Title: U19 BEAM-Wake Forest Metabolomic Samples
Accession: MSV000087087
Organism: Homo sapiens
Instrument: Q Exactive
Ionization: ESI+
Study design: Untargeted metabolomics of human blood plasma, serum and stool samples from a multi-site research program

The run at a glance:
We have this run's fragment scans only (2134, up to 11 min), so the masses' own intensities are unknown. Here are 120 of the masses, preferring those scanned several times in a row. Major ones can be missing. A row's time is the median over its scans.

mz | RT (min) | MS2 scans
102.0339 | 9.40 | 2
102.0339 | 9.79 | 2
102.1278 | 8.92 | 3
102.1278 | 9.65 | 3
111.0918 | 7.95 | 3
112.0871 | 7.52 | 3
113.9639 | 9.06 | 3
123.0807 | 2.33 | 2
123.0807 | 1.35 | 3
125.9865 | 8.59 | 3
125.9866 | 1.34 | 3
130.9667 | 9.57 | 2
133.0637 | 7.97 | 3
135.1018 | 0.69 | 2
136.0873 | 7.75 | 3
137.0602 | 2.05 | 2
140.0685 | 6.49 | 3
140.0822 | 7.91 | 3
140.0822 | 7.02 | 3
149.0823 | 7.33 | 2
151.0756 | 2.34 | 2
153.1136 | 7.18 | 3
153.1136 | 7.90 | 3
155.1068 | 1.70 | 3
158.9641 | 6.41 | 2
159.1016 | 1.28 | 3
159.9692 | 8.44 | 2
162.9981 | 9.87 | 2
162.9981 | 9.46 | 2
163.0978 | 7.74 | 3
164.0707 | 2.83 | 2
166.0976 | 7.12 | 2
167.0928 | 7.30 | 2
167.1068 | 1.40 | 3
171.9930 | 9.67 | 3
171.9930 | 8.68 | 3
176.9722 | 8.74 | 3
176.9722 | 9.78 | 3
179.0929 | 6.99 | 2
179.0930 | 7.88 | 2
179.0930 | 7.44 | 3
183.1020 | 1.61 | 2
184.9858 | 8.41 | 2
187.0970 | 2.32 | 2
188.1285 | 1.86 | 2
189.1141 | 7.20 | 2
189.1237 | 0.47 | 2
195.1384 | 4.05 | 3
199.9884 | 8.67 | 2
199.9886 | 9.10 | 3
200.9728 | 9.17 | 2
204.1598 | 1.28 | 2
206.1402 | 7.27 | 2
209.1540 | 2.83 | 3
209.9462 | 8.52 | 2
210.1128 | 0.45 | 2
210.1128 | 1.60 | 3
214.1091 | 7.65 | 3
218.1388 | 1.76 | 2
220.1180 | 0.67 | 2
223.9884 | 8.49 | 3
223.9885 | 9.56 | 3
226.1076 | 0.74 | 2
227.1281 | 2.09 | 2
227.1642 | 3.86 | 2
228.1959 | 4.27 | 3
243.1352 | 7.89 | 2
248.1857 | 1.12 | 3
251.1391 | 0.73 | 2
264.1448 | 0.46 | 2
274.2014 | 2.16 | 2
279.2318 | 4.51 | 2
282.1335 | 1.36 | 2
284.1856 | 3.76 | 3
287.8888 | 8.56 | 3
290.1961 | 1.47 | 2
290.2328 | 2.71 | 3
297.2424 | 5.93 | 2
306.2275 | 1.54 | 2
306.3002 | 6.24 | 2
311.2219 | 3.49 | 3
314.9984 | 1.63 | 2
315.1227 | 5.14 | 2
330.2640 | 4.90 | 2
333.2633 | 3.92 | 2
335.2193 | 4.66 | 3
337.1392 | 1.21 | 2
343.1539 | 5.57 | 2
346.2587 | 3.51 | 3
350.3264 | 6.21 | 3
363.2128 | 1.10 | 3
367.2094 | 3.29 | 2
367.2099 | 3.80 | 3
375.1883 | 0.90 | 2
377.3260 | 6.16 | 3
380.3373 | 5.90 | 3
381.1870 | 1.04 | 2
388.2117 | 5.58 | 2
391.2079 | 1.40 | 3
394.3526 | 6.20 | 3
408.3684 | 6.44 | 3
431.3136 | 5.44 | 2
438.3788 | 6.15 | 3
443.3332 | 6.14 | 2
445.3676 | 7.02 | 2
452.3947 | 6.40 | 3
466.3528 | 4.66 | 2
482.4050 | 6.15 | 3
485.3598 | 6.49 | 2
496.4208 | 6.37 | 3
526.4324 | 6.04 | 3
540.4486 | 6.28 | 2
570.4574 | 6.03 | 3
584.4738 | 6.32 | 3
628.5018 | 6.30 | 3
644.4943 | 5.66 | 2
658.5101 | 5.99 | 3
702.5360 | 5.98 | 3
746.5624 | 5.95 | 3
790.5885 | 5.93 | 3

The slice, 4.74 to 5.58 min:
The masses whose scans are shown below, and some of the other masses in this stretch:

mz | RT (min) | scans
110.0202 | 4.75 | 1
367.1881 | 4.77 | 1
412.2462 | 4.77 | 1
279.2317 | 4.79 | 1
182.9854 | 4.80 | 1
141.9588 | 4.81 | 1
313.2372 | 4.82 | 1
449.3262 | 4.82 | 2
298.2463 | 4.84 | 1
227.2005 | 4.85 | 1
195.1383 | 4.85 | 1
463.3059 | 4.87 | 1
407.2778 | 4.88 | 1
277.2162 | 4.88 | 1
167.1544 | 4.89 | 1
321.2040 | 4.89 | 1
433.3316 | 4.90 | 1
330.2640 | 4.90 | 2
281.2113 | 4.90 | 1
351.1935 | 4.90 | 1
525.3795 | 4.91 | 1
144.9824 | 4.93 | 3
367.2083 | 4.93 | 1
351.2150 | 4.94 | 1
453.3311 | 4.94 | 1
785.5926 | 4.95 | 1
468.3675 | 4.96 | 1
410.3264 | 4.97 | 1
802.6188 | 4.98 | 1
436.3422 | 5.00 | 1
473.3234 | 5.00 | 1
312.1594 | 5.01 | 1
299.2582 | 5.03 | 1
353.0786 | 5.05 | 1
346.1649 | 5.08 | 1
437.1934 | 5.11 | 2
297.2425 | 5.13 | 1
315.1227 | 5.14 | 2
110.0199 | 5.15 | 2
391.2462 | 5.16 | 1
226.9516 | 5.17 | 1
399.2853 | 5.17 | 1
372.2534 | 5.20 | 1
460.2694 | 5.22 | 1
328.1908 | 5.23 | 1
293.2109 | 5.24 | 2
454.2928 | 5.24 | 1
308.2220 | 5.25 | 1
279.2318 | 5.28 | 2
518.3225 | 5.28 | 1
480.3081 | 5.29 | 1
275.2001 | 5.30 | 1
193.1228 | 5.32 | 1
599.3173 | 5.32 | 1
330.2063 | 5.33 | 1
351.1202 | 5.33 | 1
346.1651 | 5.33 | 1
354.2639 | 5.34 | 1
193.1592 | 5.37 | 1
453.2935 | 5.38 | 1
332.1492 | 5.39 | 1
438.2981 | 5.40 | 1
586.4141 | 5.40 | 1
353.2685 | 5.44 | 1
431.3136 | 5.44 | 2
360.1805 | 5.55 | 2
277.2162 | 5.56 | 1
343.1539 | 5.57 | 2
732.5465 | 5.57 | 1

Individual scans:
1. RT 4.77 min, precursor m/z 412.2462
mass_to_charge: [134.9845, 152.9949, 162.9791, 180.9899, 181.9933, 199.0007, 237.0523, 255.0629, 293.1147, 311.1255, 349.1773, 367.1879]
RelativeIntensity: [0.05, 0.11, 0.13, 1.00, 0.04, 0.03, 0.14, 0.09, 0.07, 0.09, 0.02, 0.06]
Ion C18H39NO7P+, likely [M+NH4]+ of C18H35O7P; structure open. (p = 0.80).
Peak formulas, by exact mass: 367.1879: C16H32O7P+ | 311.1255: C12H24O7P+ | 255.0629: C8H16O7P+ | 180.9899: C4H6O6P+ | 162.9791: C4H4O5P+ | 152.9949: C3H6O5P+ | 134.9845: C3H4O4P+

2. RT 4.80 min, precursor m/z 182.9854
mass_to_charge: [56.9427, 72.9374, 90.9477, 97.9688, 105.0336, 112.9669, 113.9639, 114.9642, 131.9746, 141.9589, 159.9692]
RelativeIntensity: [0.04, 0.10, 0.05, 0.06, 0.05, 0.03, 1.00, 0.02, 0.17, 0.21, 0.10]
Reads as inorganic or metal-containing ion. (p = 0.80)

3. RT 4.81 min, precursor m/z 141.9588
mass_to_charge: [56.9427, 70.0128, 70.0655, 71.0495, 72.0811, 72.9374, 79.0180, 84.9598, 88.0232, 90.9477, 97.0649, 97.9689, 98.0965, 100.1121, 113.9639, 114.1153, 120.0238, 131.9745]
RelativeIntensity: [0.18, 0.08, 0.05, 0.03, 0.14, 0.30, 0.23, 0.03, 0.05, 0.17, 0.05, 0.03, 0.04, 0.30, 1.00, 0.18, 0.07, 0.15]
Probably not a sample metabolite as such: iron adduct ion, FeC3H4NO2+. (p = 0.97)

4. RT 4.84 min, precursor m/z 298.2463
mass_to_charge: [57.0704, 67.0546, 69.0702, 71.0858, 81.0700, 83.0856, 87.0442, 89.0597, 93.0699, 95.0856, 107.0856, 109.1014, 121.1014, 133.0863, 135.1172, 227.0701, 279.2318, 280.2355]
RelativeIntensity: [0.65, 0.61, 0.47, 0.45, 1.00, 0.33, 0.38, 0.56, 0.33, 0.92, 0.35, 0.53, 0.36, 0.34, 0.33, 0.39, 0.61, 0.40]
Tentative composition C18H33O3+. The selected precursor is its M+1 isotope peak. (p = 0.84)

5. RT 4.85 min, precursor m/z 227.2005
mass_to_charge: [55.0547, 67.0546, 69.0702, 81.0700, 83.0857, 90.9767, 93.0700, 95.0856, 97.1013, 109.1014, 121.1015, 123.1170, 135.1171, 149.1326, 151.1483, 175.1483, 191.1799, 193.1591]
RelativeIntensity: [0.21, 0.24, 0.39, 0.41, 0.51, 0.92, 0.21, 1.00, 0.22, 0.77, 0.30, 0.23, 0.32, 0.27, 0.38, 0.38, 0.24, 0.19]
Ion C14H27O2+, likely [M+H]+ of C14H26O2; structure open. (p = 0.97).
Peak formulas, by exact mass: 193.1591: C13H21O+ | 191.1799: C14H23+ | 175.1483: C13H19+ | 151.1483: C11H19+ | 149.1326: C11H17+ | 123.1170: C9H15+ | 121.1015: C9H13+ | 109.1014: C8H13+ | 97.1013: C7H13+ | 95.0856: C7H11+ | 93.0700: C7H9+ | 83.0857: C6H11+ | 81.0700: C6H9+ | 69.0702: C5H9+ | 67.0546: C5H7+ | 55.0547: C4H7+

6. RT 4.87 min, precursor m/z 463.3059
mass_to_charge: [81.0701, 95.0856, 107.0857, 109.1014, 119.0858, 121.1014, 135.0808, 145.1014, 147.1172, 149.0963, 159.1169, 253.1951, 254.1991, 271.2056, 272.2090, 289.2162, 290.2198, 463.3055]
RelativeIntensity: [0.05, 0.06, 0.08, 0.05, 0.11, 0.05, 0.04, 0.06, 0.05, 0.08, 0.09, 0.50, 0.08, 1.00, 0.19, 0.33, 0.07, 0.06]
Ion C27H43O6+, likely [M+H]+ of C27H42O6; structure open. (p = 0.95). Likely class: Steroids and steroid derivatives.
Peak formulas, by exact mass: 463.3055: C27H43O6+ (precursor) | 289.2162: C19H29O2+ | 271.2056: C19H27O+ | 253.1951: C19H25+ | 159.1169: C12H15+ | 149.0963: C10H13O+ | 147.1172: C11H15+ | 145.1014: C11H13+ | 135.0808: C9H11O+ | 121.1014: C9H13+ | 119.0858: C9H11+ | 109.1014: C8H13+ | 107.0857: C8H11+ | 95.0856: C7H11+ | 81.0701: C6H9+

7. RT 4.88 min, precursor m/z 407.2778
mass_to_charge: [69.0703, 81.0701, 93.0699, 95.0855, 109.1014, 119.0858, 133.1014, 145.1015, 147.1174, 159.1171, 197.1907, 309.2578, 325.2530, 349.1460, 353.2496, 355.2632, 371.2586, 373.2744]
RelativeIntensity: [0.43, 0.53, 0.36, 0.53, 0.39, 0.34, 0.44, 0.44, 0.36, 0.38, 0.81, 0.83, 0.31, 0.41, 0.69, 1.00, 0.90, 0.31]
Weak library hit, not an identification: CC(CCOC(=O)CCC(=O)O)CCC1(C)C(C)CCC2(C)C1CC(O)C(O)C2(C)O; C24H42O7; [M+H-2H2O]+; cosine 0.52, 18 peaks. Tentative formulas, best first: C24H39O5+, score 0.26. Low-mass fragments fit 159.1171 C12H15+, 147.1174 C11H15+, 145.1015 C11H13+, 133.1014 C10H13+, 119.0858 C9H11+, 109.1014 C8H13+, 95.0855 C7H11+, 93.0699 C7H9+, 81.0701 C6H9+, 69.0703 C5H9+.

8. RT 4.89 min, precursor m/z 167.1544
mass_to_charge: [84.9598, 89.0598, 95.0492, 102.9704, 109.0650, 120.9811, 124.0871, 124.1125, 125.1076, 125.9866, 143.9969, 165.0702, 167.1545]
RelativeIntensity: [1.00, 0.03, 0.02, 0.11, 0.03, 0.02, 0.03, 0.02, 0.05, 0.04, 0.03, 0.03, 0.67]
Tentative composition C10H19N2+. The call may need more than this one scan. Much of the strong signal is not assigned to this ion.

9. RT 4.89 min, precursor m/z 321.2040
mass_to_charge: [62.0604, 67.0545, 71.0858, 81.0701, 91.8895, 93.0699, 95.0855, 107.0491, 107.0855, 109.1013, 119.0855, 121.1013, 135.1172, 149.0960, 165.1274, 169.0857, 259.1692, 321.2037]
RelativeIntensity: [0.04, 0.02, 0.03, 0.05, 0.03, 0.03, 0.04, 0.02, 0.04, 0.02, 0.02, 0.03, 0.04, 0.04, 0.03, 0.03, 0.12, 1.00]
Ion C17H30NaO4+, likely [M+Na]+ of C17H30O4; structure open. Another ion of the same compound would help confirm this. (p = 0.89).
Peak formulas, by exact mass: 321.2037: C17H30NaO4+ (precursor) | 169.0857: C9H13O3+ | 165.1274: C11H17O+ | 149.0960: C10H13O+ | 135.1172: C10H15+ | 121.1013: C9H13+ | 119.0855: C9H11+ | 109.1013: C8H13+ | 107.0855: C8H11+ | 107.0491: C7H7O+ | 95.0855: C7H11+ | 93.0699: C7H9+ | 81.0701: C6H9+ | 71.0858: C5H11+ | 67.0545: C5H7+

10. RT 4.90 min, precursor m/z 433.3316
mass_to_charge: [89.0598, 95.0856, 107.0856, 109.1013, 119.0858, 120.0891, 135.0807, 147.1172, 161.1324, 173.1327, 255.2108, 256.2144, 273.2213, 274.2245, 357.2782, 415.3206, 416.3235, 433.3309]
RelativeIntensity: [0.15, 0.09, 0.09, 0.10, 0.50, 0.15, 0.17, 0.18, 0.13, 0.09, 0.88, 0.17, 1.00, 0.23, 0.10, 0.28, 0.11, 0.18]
Ion formula C27H45O4+; adduct and structure open. (p = 0.99).
Peak formulas, by exact mass: 433.3309: C27H45O4+ (precursor) | 415.3206: C27H43O3+ | 357.2782: C24H37O2+ | 273.2213: C19H29O+ | 255.2108: C19H27+ | 173.1327: C13H17+ | 161.1324: C12H17+ | 147.1172: C11H15+ | 135.0807: C9H11O+ | 119.0858: C9H11+ | 109.1013: C8H13+ | 107.0856: C8H11+ | 95.0856: C7H11+

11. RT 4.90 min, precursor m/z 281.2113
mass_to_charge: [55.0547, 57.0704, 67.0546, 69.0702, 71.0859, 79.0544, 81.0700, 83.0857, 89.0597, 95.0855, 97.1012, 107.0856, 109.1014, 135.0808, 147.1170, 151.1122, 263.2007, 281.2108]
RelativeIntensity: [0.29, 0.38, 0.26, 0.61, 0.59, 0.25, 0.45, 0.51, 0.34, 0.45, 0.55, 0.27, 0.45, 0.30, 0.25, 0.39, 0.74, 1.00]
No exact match. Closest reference: FA 18:2;O ([M+H-H2O]+ 279.2319), shifted by +1.9793 (+O -CH2). That gives C17H29O3+. The scaffold is a hypothesis.
Peak formulas, by exact mass: 281.2108: C17H29O3+ (precursor) | 263.2007: C17H27O2+ | 151.1122: C10H15O+ | 147.1170: C11H15+ | 135.0808: C9H11O+ | 109.1014: C8H13+ | 107.0856: C8H11+ | 97.1012: C7H13+ | 95.0855: C7H11+ | 83.0857: C6H11+ | 81.0700: C6H9+ | 79.0544: C6H7+ | 71.0859: C5H11+ | 69.0702: C5H9+ | 67.0546: C5H7+ | 57.0704: C4H9+ | 55.0547: C4H7+

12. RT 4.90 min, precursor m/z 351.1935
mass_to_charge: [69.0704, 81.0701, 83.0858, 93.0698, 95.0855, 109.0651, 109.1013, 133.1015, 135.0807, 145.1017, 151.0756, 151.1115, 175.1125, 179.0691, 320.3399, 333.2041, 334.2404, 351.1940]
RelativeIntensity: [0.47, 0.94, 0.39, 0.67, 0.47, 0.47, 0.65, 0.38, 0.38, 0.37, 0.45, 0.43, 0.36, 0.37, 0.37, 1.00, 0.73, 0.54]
Tentative composition C18H32KO4+. Another ion of the same compound would help confirm this. (p = 0.74).
Peak formulas, by exact mass: 351.1940: C18H32KO4+ (precursor) | 175.1125: C12H15O+ | 151.1115: C10H15O+ | 151.0756: C9H11O2+ | 145.1017: C11H13+ | 135.0807: C9H11O+ | 133.1015: C10H13+ | 109.1013: C8H13+ | 109.0651: C7H9O+ | 95.0855: C7H11+ | 93.0698: C7H9+ | 83.0858: C6H11+ | 81.0701: C6H9+ | 69.0704: C5H9+

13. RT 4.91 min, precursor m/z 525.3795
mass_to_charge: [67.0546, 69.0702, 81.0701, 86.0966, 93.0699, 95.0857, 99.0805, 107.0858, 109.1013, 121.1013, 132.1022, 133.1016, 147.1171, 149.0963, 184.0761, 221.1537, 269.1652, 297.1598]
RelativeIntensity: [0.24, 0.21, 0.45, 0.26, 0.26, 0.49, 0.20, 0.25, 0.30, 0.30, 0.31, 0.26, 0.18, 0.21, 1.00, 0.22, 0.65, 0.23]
Tentative formulas, best first: C31H49N4O3+, score 0.30. Low-mass fragments fit 149.0963 C10H13O+, 147.1171 C11H15+, 133.1016 C10H13+, 132.1022 C6H14NO2+, 121.1013 C9H13+, 109.1013 C8H13+, 107.0858 C8H11+, 99.0805 C6H11O+, 95.0857 C7H11+, 93.0699 C7H9+, 86.0966 C5H12N+, 81.0701 C6H9+, 69.0702 C5H9+, 67.0546 C5H7+.

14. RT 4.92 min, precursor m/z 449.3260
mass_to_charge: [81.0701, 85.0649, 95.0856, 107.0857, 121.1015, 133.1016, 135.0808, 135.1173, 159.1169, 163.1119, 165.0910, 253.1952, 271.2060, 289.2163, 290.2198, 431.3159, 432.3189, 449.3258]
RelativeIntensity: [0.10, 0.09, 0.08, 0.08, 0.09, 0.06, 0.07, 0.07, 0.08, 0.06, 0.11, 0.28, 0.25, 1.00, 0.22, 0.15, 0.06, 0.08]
Ion formula C27H45O5+; adduct and structure open. (p = 1.00). Likely class: Steroids and steroid derivatives.
Peak formulas, by exact mass: 449.3258: C27H45O5+ (precursor) | 431.3159: C27H43O4+ | 289.2163: C19H29O2+ | 271.2060: C19H27O+ | 165.0910: C10H13O2+ | 163.1119: C11H15O+ | 159.1169: C12H15+ | 135.1173: C10H15+ | 135.0808: C9H11O+ | 133.1016: C10H13+ | 121.1015: C9H13+ | 107.0857: C8H11+ | 95.0856: C7H11+ | 85.0649: C5H9O+ | 81.0701: C6H9+

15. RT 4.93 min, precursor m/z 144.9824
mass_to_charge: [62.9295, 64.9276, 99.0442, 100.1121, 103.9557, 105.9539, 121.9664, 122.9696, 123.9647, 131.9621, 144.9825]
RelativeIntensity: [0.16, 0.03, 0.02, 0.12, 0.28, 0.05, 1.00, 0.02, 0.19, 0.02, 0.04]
Reads as inorganic or metal-containing ion. (p = 0.80)

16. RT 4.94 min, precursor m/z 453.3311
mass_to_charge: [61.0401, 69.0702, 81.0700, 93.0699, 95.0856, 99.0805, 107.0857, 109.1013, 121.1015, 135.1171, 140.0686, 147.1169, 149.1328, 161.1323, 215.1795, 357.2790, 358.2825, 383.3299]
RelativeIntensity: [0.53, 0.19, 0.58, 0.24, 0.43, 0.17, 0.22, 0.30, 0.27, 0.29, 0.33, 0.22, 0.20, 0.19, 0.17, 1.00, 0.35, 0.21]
Tentative composition C23H46N2NaO5+. Another ion of the same compound would help confirm this. (p = 0.64).
Peak formulas, by exact mass: 215.1795: C16H23+ | 161.1323: C12H17+ | 149.1328: C11H17+ | 147.1169: C11H15+ | 140.0686: C5H11NNaO2+ | 135.1171: C10H15+ | 121.1015: C9H13+ | 109.1013: C8H13+ | 107.0857: C8H11+ | 99.0805: C6H11O+ | 95.0856: C7H11+ | 93.0699: C7H9+ | 81.0700: C6H9+ | 69.0702: C5H9+

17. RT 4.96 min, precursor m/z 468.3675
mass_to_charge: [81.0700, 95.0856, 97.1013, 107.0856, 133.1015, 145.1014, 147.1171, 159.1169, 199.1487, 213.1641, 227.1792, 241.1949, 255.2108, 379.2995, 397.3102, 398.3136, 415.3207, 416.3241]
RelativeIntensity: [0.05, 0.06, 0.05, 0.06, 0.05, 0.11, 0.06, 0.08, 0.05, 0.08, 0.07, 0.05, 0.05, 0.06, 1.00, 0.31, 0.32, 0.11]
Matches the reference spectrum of trihydroxycholestanoic acid. Formula C27H46O5, ion [M+NH4]+, structure CC(CCCC(C)C1CCC2C3C(O)CC4CC(O)CCC4(C)C3CC(O)C12C)C(=O)O. Compound class: Steroids and steroid derivatives.
Peak formulas, by exact mass: 415.3207: C27H43O3+ | 397.3102: C27H41O2+ | 379.2995: C27H39O+ | 255.2108: C19H27+ | 241.1949: C18H25+ | 227.1792: C17H23+ | 213.1641: C16H21+ | 199.1487: C15H19+ | 159.1169: C12H15+ | 147.1171: C11H15+ | 145.1014: C11H13+ | 133.1015: C10H13+ | 107.0856: C8H11+ | 97.1013: C7H13+ | 95.0856: C7H11+ | 81.0700: C6H9+

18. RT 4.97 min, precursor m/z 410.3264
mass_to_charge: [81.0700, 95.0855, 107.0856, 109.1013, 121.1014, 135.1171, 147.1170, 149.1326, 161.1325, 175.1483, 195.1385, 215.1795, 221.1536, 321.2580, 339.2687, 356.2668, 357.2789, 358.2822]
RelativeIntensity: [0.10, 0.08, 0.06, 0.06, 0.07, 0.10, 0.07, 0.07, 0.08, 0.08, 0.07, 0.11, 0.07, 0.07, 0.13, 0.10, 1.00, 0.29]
Neutral formula C24H40O4 ([M+NH4]+); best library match Deoxycholic acid, SMILES CC(CCC(=O)O)C1CCC2C3CCC4CC(O)CCC4(C)C3CC(O)C12C. Ambiguous: ChenoDeoxyCholic acid (CC(CCC(=O)O)C1CCC2C3C(O)CC4CC(O)CCC4(C)C3CCC12C) fits too. Class: Steroids and steroid derivatives.
Peak formulas, by exact mass: 357.2789: C24H37O2+ | 339.2687: C24H35O+ | 321.2580: C24H33+ | 221.1536: C14H21O2+ | 215.1795: C16H23+ | 195.1385: C12H19O2+ | 175.1483: C13H19+ | 161.1325: C12H17+ | 149.1326: C11H17+ | 147.1170: C11H15+ | 135.1171: C10H15+ | 121.1014: C9H13+ | 109.1013: C8H13+ | 107.0856: C8H11+ | 95.0855: C7H11+ | 81.0700: C6H9+

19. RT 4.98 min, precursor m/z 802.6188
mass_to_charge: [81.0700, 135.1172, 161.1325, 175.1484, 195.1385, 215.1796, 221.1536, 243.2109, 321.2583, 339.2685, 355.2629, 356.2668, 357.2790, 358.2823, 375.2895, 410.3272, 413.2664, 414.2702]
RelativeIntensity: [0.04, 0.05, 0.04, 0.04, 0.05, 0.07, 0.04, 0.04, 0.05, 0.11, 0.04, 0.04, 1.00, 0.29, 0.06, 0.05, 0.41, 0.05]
Elutes with scan 18, and together they fit one molecule, C24H40O4, as [M+NH4]+ there and [2M+NH4]+ here. The ion is then C48H84NO8+.
Peak formulas, by exact mass: 410.3272: C24H44NO4+ | 375.2895: C24H39O3+ | 357.2790: C24H37O2+ | 355.2629: C24H35O2+ | 339.2685: C24H35O+ | 321.2583: C24H33+ | 215.1796: C16H23+ | 195.1385: C12H19O2+ | 135.1172: C10H15+

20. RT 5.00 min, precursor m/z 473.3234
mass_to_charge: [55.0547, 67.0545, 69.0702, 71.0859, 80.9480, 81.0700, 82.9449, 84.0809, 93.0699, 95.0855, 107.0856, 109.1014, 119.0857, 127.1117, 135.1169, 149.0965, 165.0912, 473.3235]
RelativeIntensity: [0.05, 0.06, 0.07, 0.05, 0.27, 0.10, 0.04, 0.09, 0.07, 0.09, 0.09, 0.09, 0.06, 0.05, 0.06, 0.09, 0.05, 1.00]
Appears at about the same time as scan 17, and together they fit one molecule, C27H46O5, as [M+NH4]+ there and [M+Na]+ here. From this scan alone: Low-mass fragments fit 149.0965 C10H13O+, 135.1169 C10H15+, 127.1117 C8H15O+, 119.0857 C9H11+, 109.1014 C8H13+, 107.0856 C8H11+, 95.0855 C7H11+, 93.0699 C7H9+, 84.0809 C5H10N+, 81.0700 C6H9+, 71.0859 C5H11+, 69.0702 C5H9+, 67.0545 C5H7+, 55.0547 C4H7+. Possible markers: 84.0809 (lysine or pipecolate immonium).

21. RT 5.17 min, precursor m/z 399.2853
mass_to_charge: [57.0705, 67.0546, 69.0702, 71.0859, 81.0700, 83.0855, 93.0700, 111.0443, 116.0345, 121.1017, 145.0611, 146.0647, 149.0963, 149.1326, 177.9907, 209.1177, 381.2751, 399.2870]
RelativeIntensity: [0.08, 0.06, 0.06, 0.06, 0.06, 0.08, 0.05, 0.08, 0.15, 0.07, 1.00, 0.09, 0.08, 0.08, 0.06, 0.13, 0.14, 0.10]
Tentative composition C21H39N2O5+. (p = 0.77).
Peak formulas, by exact mass: 399.2870: C21H39N2O5+ (precursor) | 381.2751: C21H37N2O4+ | 209.1177: C12H17O3+ | 149.1326: C11H17+ | 149.0963: C10H13O+ | 145.0611: C5H9N2O3+ | 121.1017: C9H13+ | 116.0345: C4H6NO3+ | 111.0443: C6H7O2+ | 93.0700: C7H9+ | 83.0855: C6H11+ | 81.0700: C6H9+ | 71.0859: C5H11+ | 69.0702: C5H9+ | 67.0546: C5H7+ | 57.0705: C4H9+

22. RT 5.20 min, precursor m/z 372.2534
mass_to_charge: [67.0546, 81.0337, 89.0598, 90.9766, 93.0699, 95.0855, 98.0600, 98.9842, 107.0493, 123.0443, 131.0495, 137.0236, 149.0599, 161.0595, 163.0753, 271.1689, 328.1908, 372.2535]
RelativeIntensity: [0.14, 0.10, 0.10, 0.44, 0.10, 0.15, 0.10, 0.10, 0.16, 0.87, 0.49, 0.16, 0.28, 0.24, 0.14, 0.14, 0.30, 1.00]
Ion C23H34NO3+, likely [M+H]+ of C23H33NO3; structure open. (p = 0.95).
Peak formulas, by exact mass: 372.2535: C23H34NO3+ (precursor) | 328.1908: C20H26NO3+ | 271.1689: C18H23O2+ | 163.0753: C10H11O2+ | 161.0595: C10H9O2+ | 149.0599: C9H9O2+ | 137.0236: C7H5O3+ | 131.0495: C9H7O+ | 123.0443: C7H7O2+ | 107.0493: C7H7O+ | 98.0600: C5H8NO+ | 95.0855: C7H11+ | 93.0699: C7H9+ | 81.0337: C5H5O+ | 67.0546: C5H7+
Ranked candidates for C23H33NO3 [M+H]+: 0.12 CC(C)CNC(=O)C=CC=CCCCCCCC=Cc1ccc(O)c(O)c1 (in silico) | 0.04 CC(C)CNC(=O)C=CCCCCCCCC=Cc1ccc2c(c1)OCO2 | 0.03 O=C(C=CCCCCCCCCC=Cc1ccc(O)c(O)c1)N1CCCC1 (in silico) | 0.81 not listed

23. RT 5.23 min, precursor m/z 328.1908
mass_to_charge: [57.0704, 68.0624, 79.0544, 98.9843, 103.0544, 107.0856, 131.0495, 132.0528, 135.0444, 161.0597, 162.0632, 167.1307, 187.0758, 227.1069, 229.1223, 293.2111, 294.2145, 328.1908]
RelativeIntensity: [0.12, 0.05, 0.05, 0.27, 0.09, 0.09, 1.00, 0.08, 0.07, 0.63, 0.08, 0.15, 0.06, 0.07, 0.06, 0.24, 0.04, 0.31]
Ion formula C20H26NO3+; adduct and structure open. (p = 1.00). Likely class: Benzodioxoles.
Peak formulas, by exact mass: 328.1908: C20H26NO3+ (precursor) | 229.1223: C15H17O2+ | 227.1069: C15H15O2+ | 187.0758: C12H11O2+ | 161.0597: C10H9O2+ | 135.0444: C8H7O2+ | 131.0495: C9H7O+ | 107.0856: C8H11+ | 103.0544: C8H7+ | 79.0544: C6H7+ | 57.0704: C4H9+

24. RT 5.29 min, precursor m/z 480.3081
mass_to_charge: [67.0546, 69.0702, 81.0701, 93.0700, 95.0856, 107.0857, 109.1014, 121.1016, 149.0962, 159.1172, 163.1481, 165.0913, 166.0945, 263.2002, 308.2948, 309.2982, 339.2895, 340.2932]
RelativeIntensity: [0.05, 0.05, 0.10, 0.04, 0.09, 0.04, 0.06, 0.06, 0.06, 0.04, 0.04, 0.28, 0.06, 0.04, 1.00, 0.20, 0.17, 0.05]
Ion C23H47NO7P+, likely [M+H]+ of C23H46NO7P; structure open. (p = 0.97). Likely class: Glycerophospholipids.
Peak formulas, by exact mass: 339.2895: C21H39O3+ | 308.2948: C20H38NO+ | 165.0913: C10H13O2+ | 149.0962: C10H13O+ | 121.1016: C9H13+ | 109.1014: C8H13+ | 107.0857: C8H11+ | 95.0856: C7H11+ | 81.0701: C6H9+ | 69.0702: C5H9+ | 67.0546: C5H7+

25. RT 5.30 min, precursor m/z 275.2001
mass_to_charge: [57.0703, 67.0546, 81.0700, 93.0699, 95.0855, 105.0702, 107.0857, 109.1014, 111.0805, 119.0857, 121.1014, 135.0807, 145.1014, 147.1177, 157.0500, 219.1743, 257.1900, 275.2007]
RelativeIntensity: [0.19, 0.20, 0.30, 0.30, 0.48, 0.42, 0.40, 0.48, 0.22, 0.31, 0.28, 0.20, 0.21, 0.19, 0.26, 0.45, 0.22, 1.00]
Ion formula C18H27O2+; adduct and structure open. (p = 0.96).
Peak formulas, by exact mass: 275.2007: C18H27O2+ (precursor) | 257.1900: C18H25O+ | 219.1743: C15H23O+ | 147.1177: C11H15+ | 145.1014: C11H13+ | 135.0807: C9H11O+ | 121.1014: C9H13+ | 119.0857: C9H11+ | 111.0805: C7H11O+ | 109.1014: C8H13+ | 107.0857: C8H11+ | 105.0702: C8H9+ | 95.0855: C7H11+ | 93.0699: C7H9+ | 81.0700: C6H9+ | 67.0546: C5H7+ | 57.0703: C4H9+

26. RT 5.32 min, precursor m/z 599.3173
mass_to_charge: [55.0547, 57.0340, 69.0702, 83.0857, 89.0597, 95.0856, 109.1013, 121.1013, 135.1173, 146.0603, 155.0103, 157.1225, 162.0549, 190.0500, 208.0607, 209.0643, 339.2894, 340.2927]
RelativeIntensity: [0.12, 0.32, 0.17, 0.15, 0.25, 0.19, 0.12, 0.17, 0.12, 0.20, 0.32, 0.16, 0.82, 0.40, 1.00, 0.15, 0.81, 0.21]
Low-mass fragments fit 157.1225 C9H17O2+, 135.1173 C10H15+, 121.1013 C9H13+, 109.1013 C8H13+, 95.0856 C7H11+, 89.0597 C4H9O2+, 83.0857 C6H11+, 69.0702 C5H9+, 57.0340 C3H5O+, 55.0547 C4H7+. Possible markers: 89.0597 (polyethylene glycol unit).

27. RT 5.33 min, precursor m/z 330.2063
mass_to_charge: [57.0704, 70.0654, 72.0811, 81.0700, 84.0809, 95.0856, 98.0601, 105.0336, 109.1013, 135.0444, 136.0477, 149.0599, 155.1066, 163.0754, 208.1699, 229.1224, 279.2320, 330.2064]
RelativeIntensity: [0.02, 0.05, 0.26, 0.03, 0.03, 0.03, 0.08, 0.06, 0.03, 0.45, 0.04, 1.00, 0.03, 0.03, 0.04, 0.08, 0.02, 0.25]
Ion formula C20H28NO3+; adduct and structure open. (p = 1.00). Likely class: Benzodioxoles.
Peak formulas, by exact mass: 330.2064: C20H28NO3+ (precursor) | 229.1224: C15H17O2+ | 149.0599: C9H9O2+ | 135.0444: C8H7O2+ | 105.0336: C7H5O+ | 98.0601: C5H8NO+ | 72.0811: C4H10N+ | 70.0654: C4H8N+

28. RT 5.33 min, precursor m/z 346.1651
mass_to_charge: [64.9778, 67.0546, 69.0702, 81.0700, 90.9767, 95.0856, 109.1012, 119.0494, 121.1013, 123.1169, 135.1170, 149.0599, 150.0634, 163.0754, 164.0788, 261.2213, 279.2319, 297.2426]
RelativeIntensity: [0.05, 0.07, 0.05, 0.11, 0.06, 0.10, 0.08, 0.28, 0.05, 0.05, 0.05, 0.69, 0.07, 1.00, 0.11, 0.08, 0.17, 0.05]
Ion C19H24NO5+, likely [M+NH4]+ of C19H20O5; structure open. (p = 0.94). Likely class: Benzene and substituted derivatives.
Peak formulas, by exact mass: 163.0754: C10H11O2+ | 149.0599: C9H9O2+ | 135.1170: C10H15+ | 123.1169: C9H15+ | 121.1013: C9H13+ | 119.0494: C8H7O+ | 109.1012: C8H13+ | 95.0856: C7H11+ | 81.0700: C6H9+ | 69.0702: C5H9+ | 67.0546: C5H7+
Ranked candidates for C19H20O5 [M+NH4]+: 0.39 2-(2-benzoyloxyethoxy)ethyl 4-methylbenzoate, Cc1ccc(C(=O)OCCOCCOC(=O)c2ccccc2)cc1 | 0.04 Cc1cccc(C(=O)OCCOCCOC(=O)c2ccccc2)c1 (in silico) | 0.57 not listed

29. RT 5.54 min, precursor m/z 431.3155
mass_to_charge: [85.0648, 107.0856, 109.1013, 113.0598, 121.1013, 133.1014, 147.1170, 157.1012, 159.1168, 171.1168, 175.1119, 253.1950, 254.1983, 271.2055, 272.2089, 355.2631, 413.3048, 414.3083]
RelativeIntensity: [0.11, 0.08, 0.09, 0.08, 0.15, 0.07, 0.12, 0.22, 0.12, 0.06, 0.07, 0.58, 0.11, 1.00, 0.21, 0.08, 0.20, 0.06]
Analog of diosgenin (CC1CCC2(OC1)OC1CC3C4CC=C5CC(O)CCC5(C)C4CCC3(C)C1C2C); mass difference +15.9949, +O. Ion C27H43O4+, neutral C27H42O4. Reads as an extra oxygen (hydroxylated or oxidized form). Treat the relationship as a lead only.
Peak formulas, by exact mass: 271.2055: C19H27O+ | 253.1950: C19H25+ | 175.1119: C12H15O+ | 171.1168: C13H15+ | 159.1168: C12H15+ | 157.1012: C12H13+ | 147.1170: C11H15+ | 133.1014: C10H13+ | 121.1013: C9H13+ | 109.1013: C8H13+ | 107.0856: C8H11+

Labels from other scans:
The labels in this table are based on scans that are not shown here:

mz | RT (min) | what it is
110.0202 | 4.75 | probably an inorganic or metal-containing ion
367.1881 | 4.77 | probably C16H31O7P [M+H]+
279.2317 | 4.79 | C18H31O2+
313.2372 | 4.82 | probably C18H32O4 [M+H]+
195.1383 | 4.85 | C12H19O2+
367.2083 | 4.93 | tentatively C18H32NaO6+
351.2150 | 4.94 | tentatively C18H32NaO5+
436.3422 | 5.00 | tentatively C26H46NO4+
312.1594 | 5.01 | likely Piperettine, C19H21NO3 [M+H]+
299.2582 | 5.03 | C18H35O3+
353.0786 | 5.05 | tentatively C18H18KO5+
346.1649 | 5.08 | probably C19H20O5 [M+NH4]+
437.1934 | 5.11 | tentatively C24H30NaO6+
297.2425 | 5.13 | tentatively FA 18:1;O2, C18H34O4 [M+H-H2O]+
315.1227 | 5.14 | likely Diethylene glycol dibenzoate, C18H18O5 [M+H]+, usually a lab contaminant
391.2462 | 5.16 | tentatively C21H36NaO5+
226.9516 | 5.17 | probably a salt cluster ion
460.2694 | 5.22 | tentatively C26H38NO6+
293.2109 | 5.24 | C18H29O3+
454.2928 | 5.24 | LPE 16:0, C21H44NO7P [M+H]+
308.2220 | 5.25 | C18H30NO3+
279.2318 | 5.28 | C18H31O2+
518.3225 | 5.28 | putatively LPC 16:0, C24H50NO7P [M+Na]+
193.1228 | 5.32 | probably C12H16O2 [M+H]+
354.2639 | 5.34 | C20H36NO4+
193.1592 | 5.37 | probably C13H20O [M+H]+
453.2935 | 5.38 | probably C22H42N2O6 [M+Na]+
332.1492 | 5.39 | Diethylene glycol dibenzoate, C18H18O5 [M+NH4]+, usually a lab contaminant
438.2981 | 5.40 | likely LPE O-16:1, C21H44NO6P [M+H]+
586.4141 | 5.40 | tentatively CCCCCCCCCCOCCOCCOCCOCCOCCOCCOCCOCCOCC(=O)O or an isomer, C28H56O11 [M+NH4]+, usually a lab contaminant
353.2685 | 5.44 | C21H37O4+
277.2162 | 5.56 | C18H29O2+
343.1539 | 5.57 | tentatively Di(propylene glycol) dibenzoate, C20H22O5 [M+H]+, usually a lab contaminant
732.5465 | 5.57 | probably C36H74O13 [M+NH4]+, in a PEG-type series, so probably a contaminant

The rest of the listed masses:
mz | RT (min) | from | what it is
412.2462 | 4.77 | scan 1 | probably C18H35O7P [M+NH4]+
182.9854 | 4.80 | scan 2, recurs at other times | probably an inorganic or metal-containing ion (perhaps background, or a peak's tail)
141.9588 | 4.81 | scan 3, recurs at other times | probably an iron adduct ion (perhaps background, or a peak's tail)
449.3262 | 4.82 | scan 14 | C27H45O5+
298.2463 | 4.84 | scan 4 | perhaps an isotope peak of C18H33O3+
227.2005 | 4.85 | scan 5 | probably C14H26O2 [M+H]+
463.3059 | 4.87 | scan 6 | probably C27H42O6 [M+H]+
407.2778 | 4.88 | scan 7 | unknown
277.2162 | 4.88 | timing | probably [M+H-2H2O]+ of the molecule that gives 313.2372 (C18H32O4)
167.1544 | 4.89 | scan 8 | tentatively C10H19N2+ (the spectrum may be mixed)
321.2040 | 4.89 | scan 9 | probably C17H30O4 [M+Na]+
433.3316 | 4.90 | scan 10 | C27H45O4+
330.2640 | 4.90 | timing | probably [M+NH4]+ of the molecule that gives 313.2372 (C18H32O4)
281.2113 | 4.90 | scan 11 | C17H29O3+
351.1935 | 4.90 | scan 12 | tentatively C18H32KO4+
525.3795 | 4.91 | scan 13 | unknown
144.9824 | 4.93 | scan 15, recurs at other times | probably an inorganic or metal-containing ion (perhaps background, or a peak's tail)
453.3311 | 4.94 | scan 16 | tentatively C23H46N2NaO5+
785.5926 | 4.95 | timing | probably [2M+H]+ of the molecule that gives 410.3264 (putatively Deoxycholic acid or an isomer)
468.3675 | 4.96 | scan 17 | putatively trihydroxycholestanoic acid, C27H46O5 [M+NH4]+
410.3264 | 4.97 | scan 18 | putatively Deoxycholic acid or an isomer, C24H40O4 [M+NH4]+
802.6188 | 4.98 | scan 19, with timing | probably [2M+NH4]+ of the molecule that gives 410.3264 (putatively Deoxycholic acid or an isomer)
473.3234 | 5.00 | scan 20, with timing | probably [M+Na]+ of the molecule that gives 468.3675 (putatively trihydroxycholestanoic acid)
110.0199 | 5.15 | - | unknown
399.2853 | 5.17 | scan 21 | tentatively C21H39N2O5+
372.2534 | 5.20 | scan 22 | probably C23H33NO3 [M+H]+
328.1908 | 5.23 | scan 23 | C20H26NO3+
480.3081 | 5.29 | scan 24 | probably C23H46NO7P [M+H]+
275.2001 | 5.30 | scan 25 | C18H27O2+
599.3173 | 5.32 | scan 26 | unknown
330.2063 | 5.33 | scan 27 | C20H28NO3+
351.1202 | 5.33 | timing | probably [M+Na]+ of the molecule that gives 346.1651 (C19H20O5)
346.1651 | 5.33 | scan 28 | probably C19H20O5 [M+NH4]+
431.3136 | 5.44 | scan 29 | C27H43O4+
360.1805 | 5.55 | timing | probably [M+NH4]+ of the molecule that gives 343.1539 (tentatively Di(propylene glycol) dibenzoate), usually a lab contaminant

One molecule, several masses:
- At 4.82 min, 3 masses probably come from one molecule, C18H32O4: 313.2372 [M+H]+, 330.2640 [M+NH4]+ and 277.2162 [M+H-2H2O]+.
- At 4.96 min, 2 masses probably come from one molecule, putatively trihydroxycholestanoic acid (C27H46O5): 468.3675 [M+NH4]+ and 473.3234 [M+Na]+.
- At 4.97 min, 3 masses probably come from one molecule, putatively Deoxycholic acid or an isomer (C24H40O4): 410.3264 [M+NH4]+, 785.5926 [2M+H]+ and 802.6188 [2M+NH4]+.
- At 5.33 min, 2 masses probably come from one molecule, C19H20O5: 346.1651 [M+NH4]+ and 351.1202 [M+Na]+.
- At 5.57 min, 2 masses probably come from one molecule, tentatively Di(propylene glycol) dibenzoate (C20H22O5), usually a lab contaminant: 343.1539 [M+H]+ and 360.1805 [M+NH4]+.